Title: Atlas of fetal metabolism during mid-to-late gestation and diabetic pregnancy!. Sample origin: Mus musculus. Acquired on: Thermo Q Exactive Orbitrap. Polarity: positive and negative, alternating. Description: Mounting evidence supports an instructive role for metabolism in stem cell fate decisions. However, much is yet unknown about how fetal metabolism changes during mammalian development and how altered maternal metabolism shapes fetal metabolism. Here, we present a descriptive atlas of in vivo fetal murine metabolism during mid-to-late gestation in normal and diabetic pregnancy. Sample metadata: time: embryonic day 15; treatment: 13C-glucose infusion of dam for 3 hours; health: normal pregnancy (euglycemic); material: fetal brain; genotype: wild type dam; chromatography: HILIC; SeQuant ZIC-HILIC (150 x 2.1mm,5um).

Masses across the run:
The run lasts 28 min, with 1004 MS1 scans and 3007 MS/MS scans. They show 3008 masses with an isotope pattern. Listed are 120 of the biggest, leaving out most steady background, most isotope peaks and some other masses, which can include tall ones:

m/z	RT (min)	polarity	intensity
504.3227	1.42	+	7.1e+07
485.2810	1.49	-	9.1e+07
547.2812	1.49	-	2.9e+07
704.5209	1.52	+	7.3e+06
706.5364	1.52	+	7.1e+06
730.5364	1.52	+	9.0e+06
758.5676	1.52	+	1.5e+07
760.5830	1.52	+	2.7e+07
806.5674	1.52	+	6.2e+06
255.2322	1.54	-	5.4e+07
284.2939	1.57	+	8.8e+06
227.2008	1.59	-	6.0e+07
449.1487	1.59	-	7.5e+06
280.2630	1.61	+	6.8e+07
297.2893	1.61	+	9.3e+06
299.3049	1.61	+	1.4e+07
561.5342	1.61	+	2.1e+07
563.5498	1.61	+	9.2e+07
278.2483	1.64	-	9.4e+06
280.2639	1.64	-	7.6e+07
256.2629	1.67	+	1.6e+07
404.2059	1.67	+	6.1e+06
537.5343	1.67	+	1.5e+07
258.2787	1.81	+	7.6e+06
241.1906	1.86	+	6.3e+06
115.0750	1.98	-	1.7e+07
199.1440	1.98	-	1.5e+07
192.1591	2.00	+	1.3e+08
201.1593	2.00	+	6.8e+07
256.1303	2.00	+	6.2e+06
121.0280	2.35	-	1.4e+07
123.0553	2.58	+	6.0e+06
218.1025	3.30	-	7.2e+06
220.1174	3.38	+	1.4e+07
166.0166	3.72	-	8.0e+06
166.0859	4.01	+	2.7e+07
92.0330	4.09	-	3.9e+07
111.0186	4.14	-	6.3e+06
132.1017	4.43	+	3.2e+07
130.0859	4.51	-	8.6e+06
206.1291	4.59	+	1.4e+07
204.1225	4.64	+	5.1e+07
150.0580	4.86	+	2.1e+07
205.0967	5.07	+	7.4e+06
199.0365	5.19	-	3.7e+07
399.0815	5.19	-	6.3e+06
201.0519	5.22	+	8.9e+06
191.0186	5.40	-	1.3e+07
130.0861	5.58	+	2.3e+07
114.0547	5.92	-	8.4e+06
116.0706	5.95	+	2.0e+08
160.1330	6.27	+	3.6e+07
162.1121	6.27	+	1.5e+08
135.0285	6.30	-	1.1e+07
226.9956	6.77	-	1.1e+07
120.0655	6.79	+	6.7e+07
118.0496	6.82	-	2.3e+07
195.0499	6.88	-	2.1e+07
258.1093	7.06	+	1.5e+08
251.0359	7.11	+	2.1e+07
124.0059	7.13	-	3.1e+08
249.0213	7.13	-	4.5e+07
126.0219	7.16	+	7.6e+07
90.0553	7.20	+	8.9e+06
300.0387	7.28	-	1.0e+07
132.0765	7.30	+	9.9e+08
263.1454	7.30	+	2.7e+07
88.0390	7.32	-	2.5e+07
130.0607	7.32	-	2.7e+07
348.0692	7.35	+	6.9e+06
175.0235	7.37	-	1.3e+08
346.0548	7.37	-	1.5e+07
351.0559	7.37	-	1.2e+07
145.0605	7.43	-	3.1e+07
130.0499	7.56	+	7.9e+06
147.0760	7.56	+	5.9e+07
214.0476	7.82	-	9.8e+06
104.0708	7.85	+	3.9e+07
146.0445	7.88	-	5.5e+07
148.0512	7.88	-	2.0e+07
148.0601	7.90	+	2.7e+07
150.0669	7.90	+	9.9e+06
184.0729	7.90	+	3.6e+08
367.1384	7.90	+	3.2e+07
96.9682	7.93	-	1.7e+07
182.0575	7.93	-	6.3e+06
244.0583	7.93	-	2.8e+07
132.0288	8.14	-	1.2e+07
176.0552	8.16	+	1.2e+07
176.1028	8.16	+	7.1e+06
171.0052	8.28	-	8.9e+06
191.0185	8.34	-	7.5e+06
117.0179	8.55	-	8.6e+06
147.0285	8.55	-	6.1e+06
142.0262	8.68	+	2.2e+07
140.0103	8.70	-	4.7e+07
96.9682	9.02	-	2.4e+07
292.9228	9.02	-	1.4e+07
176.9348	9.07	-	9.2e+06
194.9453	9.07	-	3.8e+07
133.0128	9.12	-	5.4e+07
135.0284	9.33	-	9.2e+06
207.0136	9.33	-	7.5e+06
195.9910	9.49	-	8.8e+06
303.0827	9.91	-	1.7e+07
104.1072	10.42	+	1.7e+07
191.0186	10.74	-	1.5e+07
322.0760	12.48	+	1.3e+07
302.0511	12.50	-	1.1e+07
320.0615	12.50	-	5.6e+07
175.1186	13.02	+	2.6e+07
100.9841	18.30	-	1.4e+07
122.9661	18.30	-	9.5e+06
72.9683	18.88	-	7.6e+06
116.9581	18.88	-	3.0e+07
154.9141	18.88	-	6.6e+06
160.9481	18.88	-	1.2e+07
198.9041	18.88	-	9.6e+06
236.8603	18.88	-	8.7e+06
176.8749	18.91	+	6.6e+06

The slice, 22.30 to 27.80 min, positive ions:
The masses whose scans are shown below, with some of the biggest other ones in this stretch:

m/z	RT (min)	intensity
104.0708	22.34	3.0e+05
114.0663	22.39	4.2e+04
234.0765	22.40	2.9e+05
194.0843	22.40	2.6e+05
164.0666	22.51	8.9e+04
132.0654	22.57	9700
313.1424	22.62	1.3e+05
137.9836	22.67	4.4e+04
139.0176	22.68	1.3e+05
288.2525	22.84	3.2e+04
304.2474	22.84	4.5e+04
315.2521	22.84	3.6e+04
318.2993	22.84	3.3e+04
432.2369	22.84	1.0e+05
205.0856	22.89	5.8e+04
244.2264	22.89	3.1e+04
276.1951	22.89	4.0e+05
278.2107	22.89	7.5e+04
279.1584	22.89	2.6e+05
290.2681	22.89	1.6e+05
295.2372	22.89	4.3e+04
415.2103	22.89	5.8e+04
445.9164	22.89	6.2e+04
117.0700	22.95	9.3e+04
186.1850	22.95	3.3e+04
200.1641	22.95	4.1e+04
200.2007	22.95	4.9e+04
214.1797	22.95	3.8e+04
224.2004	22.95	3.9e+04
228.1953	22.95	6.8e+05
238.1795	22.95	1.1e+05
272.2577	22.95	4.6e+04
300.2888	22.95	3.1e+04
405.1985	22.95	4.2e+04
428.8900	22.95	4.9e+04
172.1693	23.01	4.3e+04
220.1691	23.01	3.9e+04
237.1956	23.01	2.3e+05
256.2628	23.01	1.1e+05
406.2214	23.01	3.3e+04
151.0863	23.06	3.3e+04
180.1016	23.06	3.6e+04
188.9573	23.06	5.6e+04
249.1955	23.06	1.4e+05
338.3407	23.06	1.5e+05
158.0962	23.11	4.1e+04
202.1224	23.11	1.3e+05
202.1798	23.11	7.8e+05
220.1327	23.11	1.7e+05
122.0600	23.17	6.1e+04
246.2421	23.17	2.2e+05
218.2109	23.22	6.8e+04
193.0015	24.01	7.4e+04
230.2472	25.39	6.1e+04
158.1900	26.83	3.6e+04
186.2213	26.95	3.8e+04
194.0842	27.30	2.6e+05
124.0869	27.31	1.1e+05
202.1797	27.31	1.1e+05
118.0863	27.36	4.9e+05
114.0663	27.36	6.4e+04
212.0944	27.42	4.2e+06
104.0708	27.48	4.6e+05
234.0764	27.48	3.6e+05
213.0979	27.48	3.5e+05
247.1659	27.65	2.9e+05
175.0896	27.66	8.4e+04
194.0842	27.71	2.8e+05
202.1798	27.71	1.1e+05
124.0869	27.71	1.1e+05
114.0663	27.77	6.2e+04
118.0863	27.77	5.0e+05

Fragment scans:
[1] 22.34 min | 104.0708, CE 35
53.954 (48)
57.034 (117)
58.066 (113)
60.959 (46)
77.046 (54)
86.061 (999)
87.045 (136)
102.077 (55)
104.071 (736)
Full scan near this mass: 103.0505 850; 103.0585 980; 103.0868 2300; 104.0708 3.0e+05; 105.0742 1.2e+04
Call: [M+H]+ of C4H9NO2; best candidate, uncertain: 3-aminoisobutanoic acid, CC(CN)C(=O)O. (p = 0.61).
Possible structures for C4H9NO2 [M+H]+ (probability):
3-aminoisobutanoic acid, CC(CN)C(=O)O, p=0.61
something else, p=0.39
Assigned peaks:
57.034: C3H5O+ loss of CH5NO
58.066: C3H8N+ loss of CH2O2
86.061: C4H8NO+ loss of H2O
87.045: C4H7O2+ loss of NH3
104.071: C4H10NO2+ (precursor)

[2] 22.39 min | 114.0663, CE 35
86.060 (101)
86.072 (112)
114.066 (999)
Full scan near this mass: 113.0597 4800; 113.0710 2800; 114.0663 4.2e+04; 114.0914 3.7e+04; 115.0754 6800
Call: C4H8N3O+; most likely C4H7N3O as [M+H]+. No structure assigned. (p = 0.84) The spectrum may be mixed.
Possible structures (probability):
Creatinine, CN1CC(=O)NC1=N as [M+H]+, p=0.22
Creatine, CN(CC(=O)O)C(=N)N as [M+H-H2O]+, p=0.05
2-amino-3-methylimidazol-4-ol, Cn1c(O)cnc1N as [M+H]+, p=0.03
something else, p=0.70
Assigned peaks:
86.072: C3H8N3+ loss of CO
114.066: C4H8N3O+ (precursor)

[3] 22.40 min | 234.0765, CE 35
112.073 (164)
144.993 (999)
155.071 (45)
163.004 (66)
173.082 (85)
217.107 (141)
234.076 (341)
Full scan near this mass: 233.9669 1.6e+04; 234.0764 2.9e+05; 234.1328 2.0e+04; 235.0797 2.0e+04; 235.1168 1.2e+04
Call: [M+Na]+ of C7H17NO4S; best candidate, uncertain: C[N+](C)(CCO)CCCS(=O)(=O)[O-]. (p = 0.59). Class: Organic sulfonic acids and derivatives.
Possible structures for C7H17NO4S [M+Na]+ (probability):
C[N+](C)(CCO)CCCS(=O)(=O)[O-], p=0.59
something else, p=0.41
Assigned peaks:
112.073: C4H11NNaO+
144.993: C3H6NaO3S+ loss of C4H11NO
163.004: C3H8NaO4S+ loss of C4H9N
234.076: C7H17NNaO4S+ (precursor)

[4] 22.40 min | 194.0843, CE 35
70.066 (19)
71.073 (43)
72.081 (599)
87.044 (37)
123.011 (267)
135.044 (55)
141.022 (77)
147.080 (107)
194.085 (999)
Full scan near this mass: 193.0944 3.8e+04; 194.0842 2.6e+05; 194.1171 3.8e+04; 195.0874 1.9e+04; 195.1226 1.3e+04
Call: Ion formula probably C7H16NO3S+. (p = 0.77).
Assigned peaks:
72.081: C4H10N+
87.044: C4H7O2+
123.011: C3H7O3S+ loss of C4H9N
194.085: C7H16NO3S+ (precursor)

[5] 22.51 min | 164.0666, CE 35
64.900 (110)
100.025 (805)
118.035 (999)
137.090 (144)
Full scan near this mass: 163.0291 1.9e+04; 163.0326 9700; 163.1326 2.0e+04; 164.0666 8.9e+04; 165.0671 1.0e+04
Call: Likely magnesium adduct ion: MgC6H10N3O+. This scan alone may not settle the call. (p = 0.85)

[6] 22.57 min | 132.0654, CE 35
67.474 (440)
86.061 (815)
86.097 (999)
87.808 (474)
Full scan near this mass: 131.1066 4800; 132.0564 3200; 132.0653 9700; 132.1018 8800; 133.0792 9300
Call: Ion formula C5H10NO3+; adduct and structure open. This scan alone may not settle the call. Some main peaks are unassigned, so the spectrum may be mixed. The spectrum may be mixed.

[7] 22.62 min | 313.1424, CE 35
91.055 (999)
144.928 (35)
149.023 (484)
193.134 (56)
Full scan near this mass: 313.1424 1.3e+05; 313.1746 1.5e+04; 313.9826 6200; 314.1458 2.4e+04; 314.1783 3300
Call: [M+H]+ of C19H20O4; probably Benzyl butyl phthalate, CCCCOC(=O)c1ccccc1C(=O)OCc1ccccc1 or a near isomer. (p = 0.86). Class: Benzene and substituted derivatives.
Assigned peaks:
91.055: C7H7+
149.023: C8H5O3+

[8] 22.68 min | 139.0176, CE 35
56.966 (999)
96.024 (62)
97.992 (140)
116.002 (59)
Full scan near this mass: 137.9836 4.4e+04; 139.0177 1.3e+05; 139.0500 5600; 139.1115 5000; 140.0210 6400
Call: Likely calcium adduct ion: CaC4H7N2O+. This scan alone may not settle the call. (p = 0.90)

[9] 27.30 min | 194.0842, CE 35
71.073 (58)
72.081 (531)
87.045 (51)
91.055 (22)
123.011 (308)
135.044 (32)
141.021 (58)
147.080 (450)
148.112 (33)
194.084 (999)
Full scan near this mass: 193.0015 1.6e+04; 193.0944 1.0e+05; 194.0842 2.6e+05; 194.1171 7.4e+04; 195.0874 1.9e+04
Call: C7H16NO3S+; most likely C7H17NO4S as [M+H-H2O]+. No structure assigned. This scan alone may not settle the call. (p = 0.71).
Possible structures for C7H17NO4S [M+H-H2O]+ (probability):
3-[2-hydroxypropyl(methyl)amino]propane-1-sulfonic acid, CC(O)CN(C)CCCS(=O)(=O)O, p=0.32
something else, p=0.68
Assigned peaks:
72.081: C4H10N+
87.045: C4H7O2+
91.055: C7H7+
123.011: C3H7O3S+ loss of C4H9N
194.084: C7H16NO3S+ (precursor)

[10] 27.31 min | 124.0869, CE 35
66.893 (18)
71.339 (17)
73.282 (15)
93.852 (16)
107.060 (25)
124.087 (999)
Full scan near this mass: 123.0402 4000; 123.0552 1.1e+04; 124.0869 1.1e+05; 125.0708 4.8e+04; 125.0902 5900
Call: Ion formula C6H10N3+; adduct and structure open. This scan alone may not settle the call.

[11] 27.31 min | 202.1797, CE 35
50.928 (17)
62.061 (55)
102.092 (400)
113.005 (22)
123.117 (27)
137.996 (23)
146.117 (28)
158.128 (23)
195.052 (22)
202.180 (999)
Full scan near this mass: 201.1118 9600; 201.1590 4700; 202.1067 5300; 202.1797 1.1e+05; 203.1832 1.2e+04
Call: [M+H]+ of C11H23NO2, probably 4-Hydroxy-1-(2-hydroxyethyl)-2,2,6,6-tetramethylpiperidine, CC1(C)CC(O)CC(C)(C)N1CCO. (p = 0.77). Class: Piperidines.
Possible structures for C11H23NO2 [M+H]+ (probability):
4-Hydroxy-1-(2-hydroxyethyl)-2,2,6,6-tetramethylpiperidine, CC1(C)CC(O)CC(C)(C)N1CCO, p=0.77
1-(2-hydroxyethyl)-2,2,5,6-tetramethylpiperidin-4-ol, CC1C(O)CC(C)(C)N(CCO)C1C, p=0.04
1-(2-hydroxyethyl)-2,2,5,5-tetramethylpiperidin-4-ol, CC1(C)CN(CCO)C(C)(C)CC1O, p=0.04
something else, p=0.15
Assigned peaks:
62.061: C2H8NO+
102.092: C5H12NO+
123.117: C9H15+
146.117: C7H16NO2+ loss of C4H8
202.180: C11H24NO2+ (precursor)

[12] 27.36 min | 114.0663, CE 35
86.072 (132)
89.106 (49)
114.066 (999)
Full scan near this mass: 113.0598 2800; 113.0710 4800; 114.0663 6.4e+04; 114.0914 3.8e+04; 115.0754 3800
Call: C4H8N3O+; most likely C4H7N3O as [M+H]+. No structure assigned. This scan alone may not settle the call. (p = 0.78).
Possible structures (probability):
Creatinine, CN1CC(=O)NC1=N as [M+H]+, p=0.39
Creatine, CN(CC(=O)O)C(=N)N as [M+H-H2O]+, p=0.05
2-amino-3-methylimidazol-4-ol, Cn1c(O)cnc1N as [M+H]+, p=0.03
something else, p=0.53
Assigned peaks:
86.072: C3H8N3+ loss of CO
114.066: C4H8N3O+ (precursor)

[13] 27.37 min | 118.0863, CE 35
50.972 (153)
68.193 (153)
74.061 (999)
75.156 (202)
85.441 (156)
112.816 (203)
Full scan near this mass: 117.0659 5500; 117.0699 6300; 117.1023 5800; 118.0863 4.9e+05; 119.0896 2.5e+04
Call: Ion formula C5H12NO2+; adduct and structure open. This scan alone may not settle the call. (p = 0.97).
Assigned peaks:
74.061: C3H8NO+ loss of C2H4O

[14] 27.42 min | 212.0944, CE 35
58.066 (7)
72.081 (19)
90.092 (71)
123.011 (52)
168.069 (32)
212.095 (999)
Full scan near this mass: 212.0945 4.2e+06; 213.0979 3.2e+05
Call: Ion formula C7H18NO4S+; adduct and structure open. (p = 1.00). Class: Organic sulfonic acids and derivatives.
Assigned peaks:
58.066: C3H8N+
72.081: C4H10N+
90.092: C4H12NO+
123.011: C3H7O3S+ loss of C4H11NO
168.069: C5H14NO3S+ loss of C2H4O
212.095: C7H18NO4S+ (precursor)

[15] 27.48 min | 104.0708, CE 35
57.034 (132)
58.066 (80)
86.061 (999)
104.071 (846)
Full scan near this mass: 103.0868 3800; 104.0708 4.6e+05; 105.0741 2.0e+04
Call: [M+H]+ of C4H9NO2; best candidate, uncertain: 3-aminoisobutanoic acid, CC(CN)C(=O)O. (p = 0.62).
Possible structures for C4H9NO2 [M+H]+ (probability):
3-aminoisobutanoic acid, CC(CN)C(=O)O, p=0.62
something else, p=0.38
Assigned peaks:
57.034: C3H5O+ loss of CH5NO
58.066: C3H8N+ loss of CH2O2
86.061: C4H8NO+ loss of H2O
104.071: C4H10NO2+ (precursor)

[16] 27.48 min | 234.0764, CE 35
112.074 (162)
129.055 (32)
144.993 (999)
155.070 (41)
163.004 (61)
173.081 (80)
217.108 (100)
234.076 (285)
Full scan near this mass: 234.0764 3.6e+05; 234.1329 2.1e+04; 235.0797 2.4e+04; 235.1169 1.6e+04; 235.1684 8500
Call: [M+Na]+ of C7H17NO4S; best candidate, uncertain: C[N+](C)(CCO)CCCS(=O)(=O)[O-]. (p = 0.59). Class: Organic sulfonic acids and derivatives.
Possible structures for C7H17NO4S [M+Na]+ (probability):
C[N+](C)(CCO)CCCS(=O)(=O)[O-], p=0.59
something else, p=0.41
Assigned peaks:
112.074: C4H11NNaO+
144.993: C3H6NaO3S+ loss of C4H11NO
163.004: C3H8NaO4S+ loss of C4H9N
234.076: C7H17NNaO4S+ (precursor)

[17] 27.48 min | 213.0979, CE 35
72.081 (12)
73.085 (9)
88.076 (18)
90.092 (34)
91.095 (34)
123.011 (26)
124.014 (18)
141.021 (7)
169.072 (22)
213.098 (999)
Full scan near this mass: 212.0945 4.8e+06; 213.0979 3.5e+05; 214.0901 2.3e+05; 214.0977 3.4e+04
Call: Ion formula C7H18NO4S+; adduct and structure open. (p = 0.98) Class: Organic sulfonic acids and derivatives. The selected precursor is its M+1 isotope peak.

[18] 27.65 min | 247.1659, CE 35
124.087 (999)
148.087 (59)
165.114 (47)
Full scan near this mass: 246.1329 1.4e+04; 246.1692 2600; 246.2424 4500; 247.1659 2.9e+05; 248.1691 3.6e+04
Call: Ion formula probably C12H19N6+. (p = 0.74).
Assigned peaks:
124.087: C6H10N3+
148.087: C8H10N3+ loss of C4H9N3
165.114: C8H13N4+ loss of C4H6N2

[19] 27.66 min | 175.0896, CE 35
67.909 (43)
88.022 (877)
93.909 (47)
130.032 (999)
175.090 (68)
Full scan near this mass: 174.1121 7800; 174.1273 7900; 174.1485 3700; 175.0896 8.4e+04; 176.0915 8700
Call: C7H15N2OS+; most likely C7H14N2OS as [M+H]+. No structure assigned. (p = 0.76).
Possible structures for C7H14N2OS [M+H]+ (probability):
N,N-dimethylmorpholine-4-carbothioamide, CN(C)C(=S)N1CCOCC1, p=0.11
something else, p=0.89
Assigned peaks:
88.022: C3H6NS+ loss of C4H9NO
130.032: C5H8NOS+ loss of C2H7N
175.090: C7H15N2OS+ (precursor)

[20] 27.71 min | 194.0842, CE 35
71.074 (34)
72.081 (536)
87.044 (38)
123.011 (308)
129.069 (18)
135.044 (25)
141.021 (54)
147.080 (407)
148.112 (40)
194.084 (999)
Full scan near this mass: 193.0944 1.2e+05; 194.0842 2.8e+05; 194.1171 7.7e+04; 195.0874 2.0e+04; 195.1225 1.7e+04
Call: C7H16NO3S+; most likely C7H17NO4S as [M+H-H2O]+. No structure assigned. This scan alone may not settle the call. (p = 0.71).
Possible structures for C7H17NO4S [M+H-H2O]+ (probability):
3-[2-hydroxypropyl(methyl)amino]propane-1-sulfonic acid, CC(O)CN(C)CCCS(=O)(=O)O, p=0.32
something else, p=0.68
Assigned peaks:
72.081: C4H10N+
87.044: C4H7O2+
123.011: C3H7O3S+ loss of C4H9N
194.084: C7H16NO3S+ (precursor)

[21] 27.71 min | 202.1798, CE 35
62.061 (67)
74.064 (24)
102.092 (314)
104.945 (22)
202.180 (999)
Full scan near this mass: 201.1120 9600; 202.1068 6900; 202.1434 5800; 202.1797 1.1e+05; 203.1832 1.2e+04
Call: [M+H]+ of C11H23NO2; best candidate, uncertain: 4-Hydroxy-1-(2-hydroxyethyl)-2,2,6,6-tetramethylpiperidine, CC1(C)CC(O)CC(C)(C)N1CCO. (p = 0.65).
Possible structures for C11H23NO2 [M+H]+ (probability):
4-Hydroxy-1-(2-hydroxyethyl)-2,2,6,6-tetramethylpiperidine, CC1(C)CC(O)CC(C)(C)N1CCO, p=0.65
something else, p=0.35
Assigned peaks:
62.061: C2H8NO+
102.092: C5H12NO+
202.180: C11H24NO2+ (precursor)

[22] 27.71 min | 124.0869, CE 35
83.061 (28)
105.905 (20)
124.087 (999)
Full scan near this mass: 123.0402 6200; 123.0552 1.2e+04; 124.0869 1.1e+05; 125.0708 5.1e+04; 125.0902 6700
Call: Ion formula C6H10N3+; adduct and structure open. This scan alone may not settle the call. (p = 0.98).
Assigned peaks:
83.061: C4H7N2+ loss of C2H3N
124.087: C6H10N3+ (precursor)

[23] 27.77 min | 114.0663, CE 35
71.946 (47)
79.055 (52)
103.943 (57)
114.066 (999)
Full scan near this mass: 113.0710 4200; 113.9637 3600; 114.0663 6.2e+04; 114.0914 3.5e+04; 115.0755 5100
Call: Ion formula probably C4H8N3O+. This scan alone may not settle the call.

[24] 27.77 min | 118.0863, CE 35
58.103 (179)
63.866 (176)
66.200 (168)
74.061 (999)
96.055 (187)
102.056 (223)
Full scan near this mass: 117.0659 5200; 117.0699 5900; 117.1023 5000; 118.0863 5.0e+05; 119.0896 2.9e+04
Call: Ion formula C5H12NO2+; adduct and structure open. (p = 0.96).
Assigned peaks:
74.061: C3H8NO+ loss of C2H4O
102.056: C4H8NO2+ loss of CH4

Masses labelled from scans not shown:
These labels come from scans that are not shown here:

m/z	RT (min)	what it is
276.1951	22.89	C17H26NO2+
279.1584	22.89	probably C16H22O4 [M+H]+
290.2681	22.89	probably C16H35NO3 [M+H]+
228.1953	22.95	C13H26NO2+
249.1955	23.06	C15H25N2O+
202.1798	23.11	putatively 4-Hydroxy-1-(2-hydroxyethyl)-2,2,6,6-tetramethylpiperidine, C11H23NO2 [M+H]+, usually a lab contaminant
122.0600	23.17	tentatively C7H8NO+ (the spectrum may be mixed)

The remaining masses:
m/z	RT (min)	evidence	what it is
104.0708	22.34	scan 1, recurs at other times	tentatively 3-aminoisobutanoic acid, C4H9NO2 [M+H]+ (perhaps background, or a peak's tail)
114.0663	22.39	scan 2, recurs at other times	probably C4H7N3O [M+H]+ (the spectrum may be mixed) (perhaps background, or a peak's tail)
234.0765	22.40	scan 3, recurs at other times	tentatively C[N+](C)(CCO)CCCS(=O)(=O)[O-], C7H17NO4S [M+Na]+, usually a lab contaminant (perhaps background, or a peak's tail)
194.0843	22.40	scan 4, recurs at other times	tentatively C7H16NO3S+ (perhaps background, or a peak's tail)
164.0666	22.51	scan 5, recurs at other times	probably a magnesium adduct ion (perhaps background, or a peak's tail)
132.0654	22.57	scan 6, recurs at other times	probably C5H10NO3+ (the spectrum may be mixed) (perhaps background, or a peak's tail)
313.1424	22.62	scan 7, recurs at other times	likely Benzyl butyl phthalate or an isomer, C19H20O4 [M+H]+, usually a lab contaminant (perhaps background, or a peak's tail)
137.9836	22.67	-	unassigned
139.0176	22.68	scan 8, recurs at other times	probably a calcium adduct ion (perhaps background, or a peak's tail)
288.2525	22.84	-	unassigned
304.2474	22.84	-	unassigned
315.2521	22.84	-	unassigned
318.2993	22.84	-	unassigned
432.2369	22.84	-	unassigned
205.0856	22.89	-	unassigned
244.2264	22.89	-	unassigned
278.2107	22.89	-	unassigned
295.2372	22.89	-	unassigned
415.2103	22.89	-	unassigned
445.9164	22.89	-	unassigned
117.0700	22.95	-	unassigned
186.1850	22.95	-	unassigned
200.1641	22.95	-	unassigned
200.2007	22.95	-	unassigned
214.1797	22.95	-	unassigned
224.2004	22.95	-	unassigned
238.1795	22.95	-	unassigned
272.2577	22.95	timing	probably [M+H-H2O]+ of the molecule that gives 290.2681 (C16H35NO3)
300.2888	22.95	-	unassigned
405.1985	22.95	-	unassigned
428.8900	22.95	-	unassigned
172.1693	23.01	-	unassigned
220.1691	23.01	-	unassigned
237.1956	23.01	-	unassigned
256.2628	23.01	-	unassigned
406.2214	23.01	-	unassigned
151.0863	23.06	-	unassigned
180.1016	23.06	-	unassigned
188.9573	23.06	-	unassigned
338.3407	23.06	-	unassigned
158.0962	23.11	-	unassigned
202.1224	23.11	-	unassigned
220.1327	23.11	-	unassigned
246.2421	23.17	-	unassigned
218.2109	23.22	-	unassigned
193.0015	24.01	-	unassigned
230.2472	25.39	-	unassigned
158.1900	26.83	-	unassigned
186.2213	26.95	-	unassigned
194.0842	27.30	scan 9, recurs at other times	probably C7H17NO4S [M+H-H2O]+ (perhaps background, or a peak's tail)
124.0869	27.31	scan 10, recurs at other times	probably C6H10N3+ (perhaps background, or a peak's tail)
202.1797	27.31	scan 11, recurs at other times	likely 4-Hydroxy-1-(2-hydroxyethyl)-2,2,6,6-tetramethylpiperidine, C11H23NO2 [M+H]+, usually a lab contaminant (perhaps background, or a peak's tail)
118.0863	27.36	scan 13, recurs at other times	probably C5H12NO2+ (perhaps background, or a peak's tail)
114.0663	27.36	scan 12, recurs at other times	probably C4H7N3O [M+H]+ (perhaps background, or a peak's tail)
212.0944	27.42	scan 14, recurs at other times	C7H18NO4S+ (perhaps background, or a peak's tail)
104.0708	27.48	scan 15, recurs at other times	tentatively 3-aminoisobutanoic acid, C4H9NO2 [M+H]+ (perhaps background, or a peak's tail)
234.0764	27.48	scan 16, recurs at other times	tentatively C[N+](C)(CCO)CCCS(=O)(=O)[O-], C7H17NO4S [M+Na]+, usually a lab contaminant (perhaps background, or a peak's tail)
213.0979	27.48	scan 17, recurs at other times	perhaps an isotope peak of C7H18NO4S+ (perhaps background, or a peak's tail)
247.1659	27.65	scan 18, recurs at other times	tentatively C12H19N6+ (perhaps background, or a peak's tail)
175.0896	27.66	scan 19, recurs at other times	probably C7H14N2OS [M+H]+ (perhaps background, or a peak's tail)
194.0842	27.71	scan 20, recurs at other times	probably C7H17NO4S [M+H-H2O]+ (perhaps background, or a peak's tail)
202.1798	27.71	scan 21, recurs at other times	tentatively 4-Hydroxy-1-(2-hydroxyethyl)-2,2,6,6-tetramethylpiperidine, C11H23NO2 [M+H]+, usually a lab contaminant (perhaps background, or a peak's tail)
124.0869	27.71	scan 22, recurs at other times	probably C6H10N3+ (perhaps background, or a peak's tail)
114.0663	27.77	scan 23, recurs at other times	tentatively C4H8N3O+ (perhaps background, or a peak's tail)
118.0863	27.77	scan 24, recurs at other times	C5H12NO2+ (perhaps background, or a peak's tail)

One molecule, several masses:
- At 22.89 min, 2 masses probably come from one molecule, C16H35NO3: 290.2681 [M+H]+ and 272.2577 [M+H-H2O]+.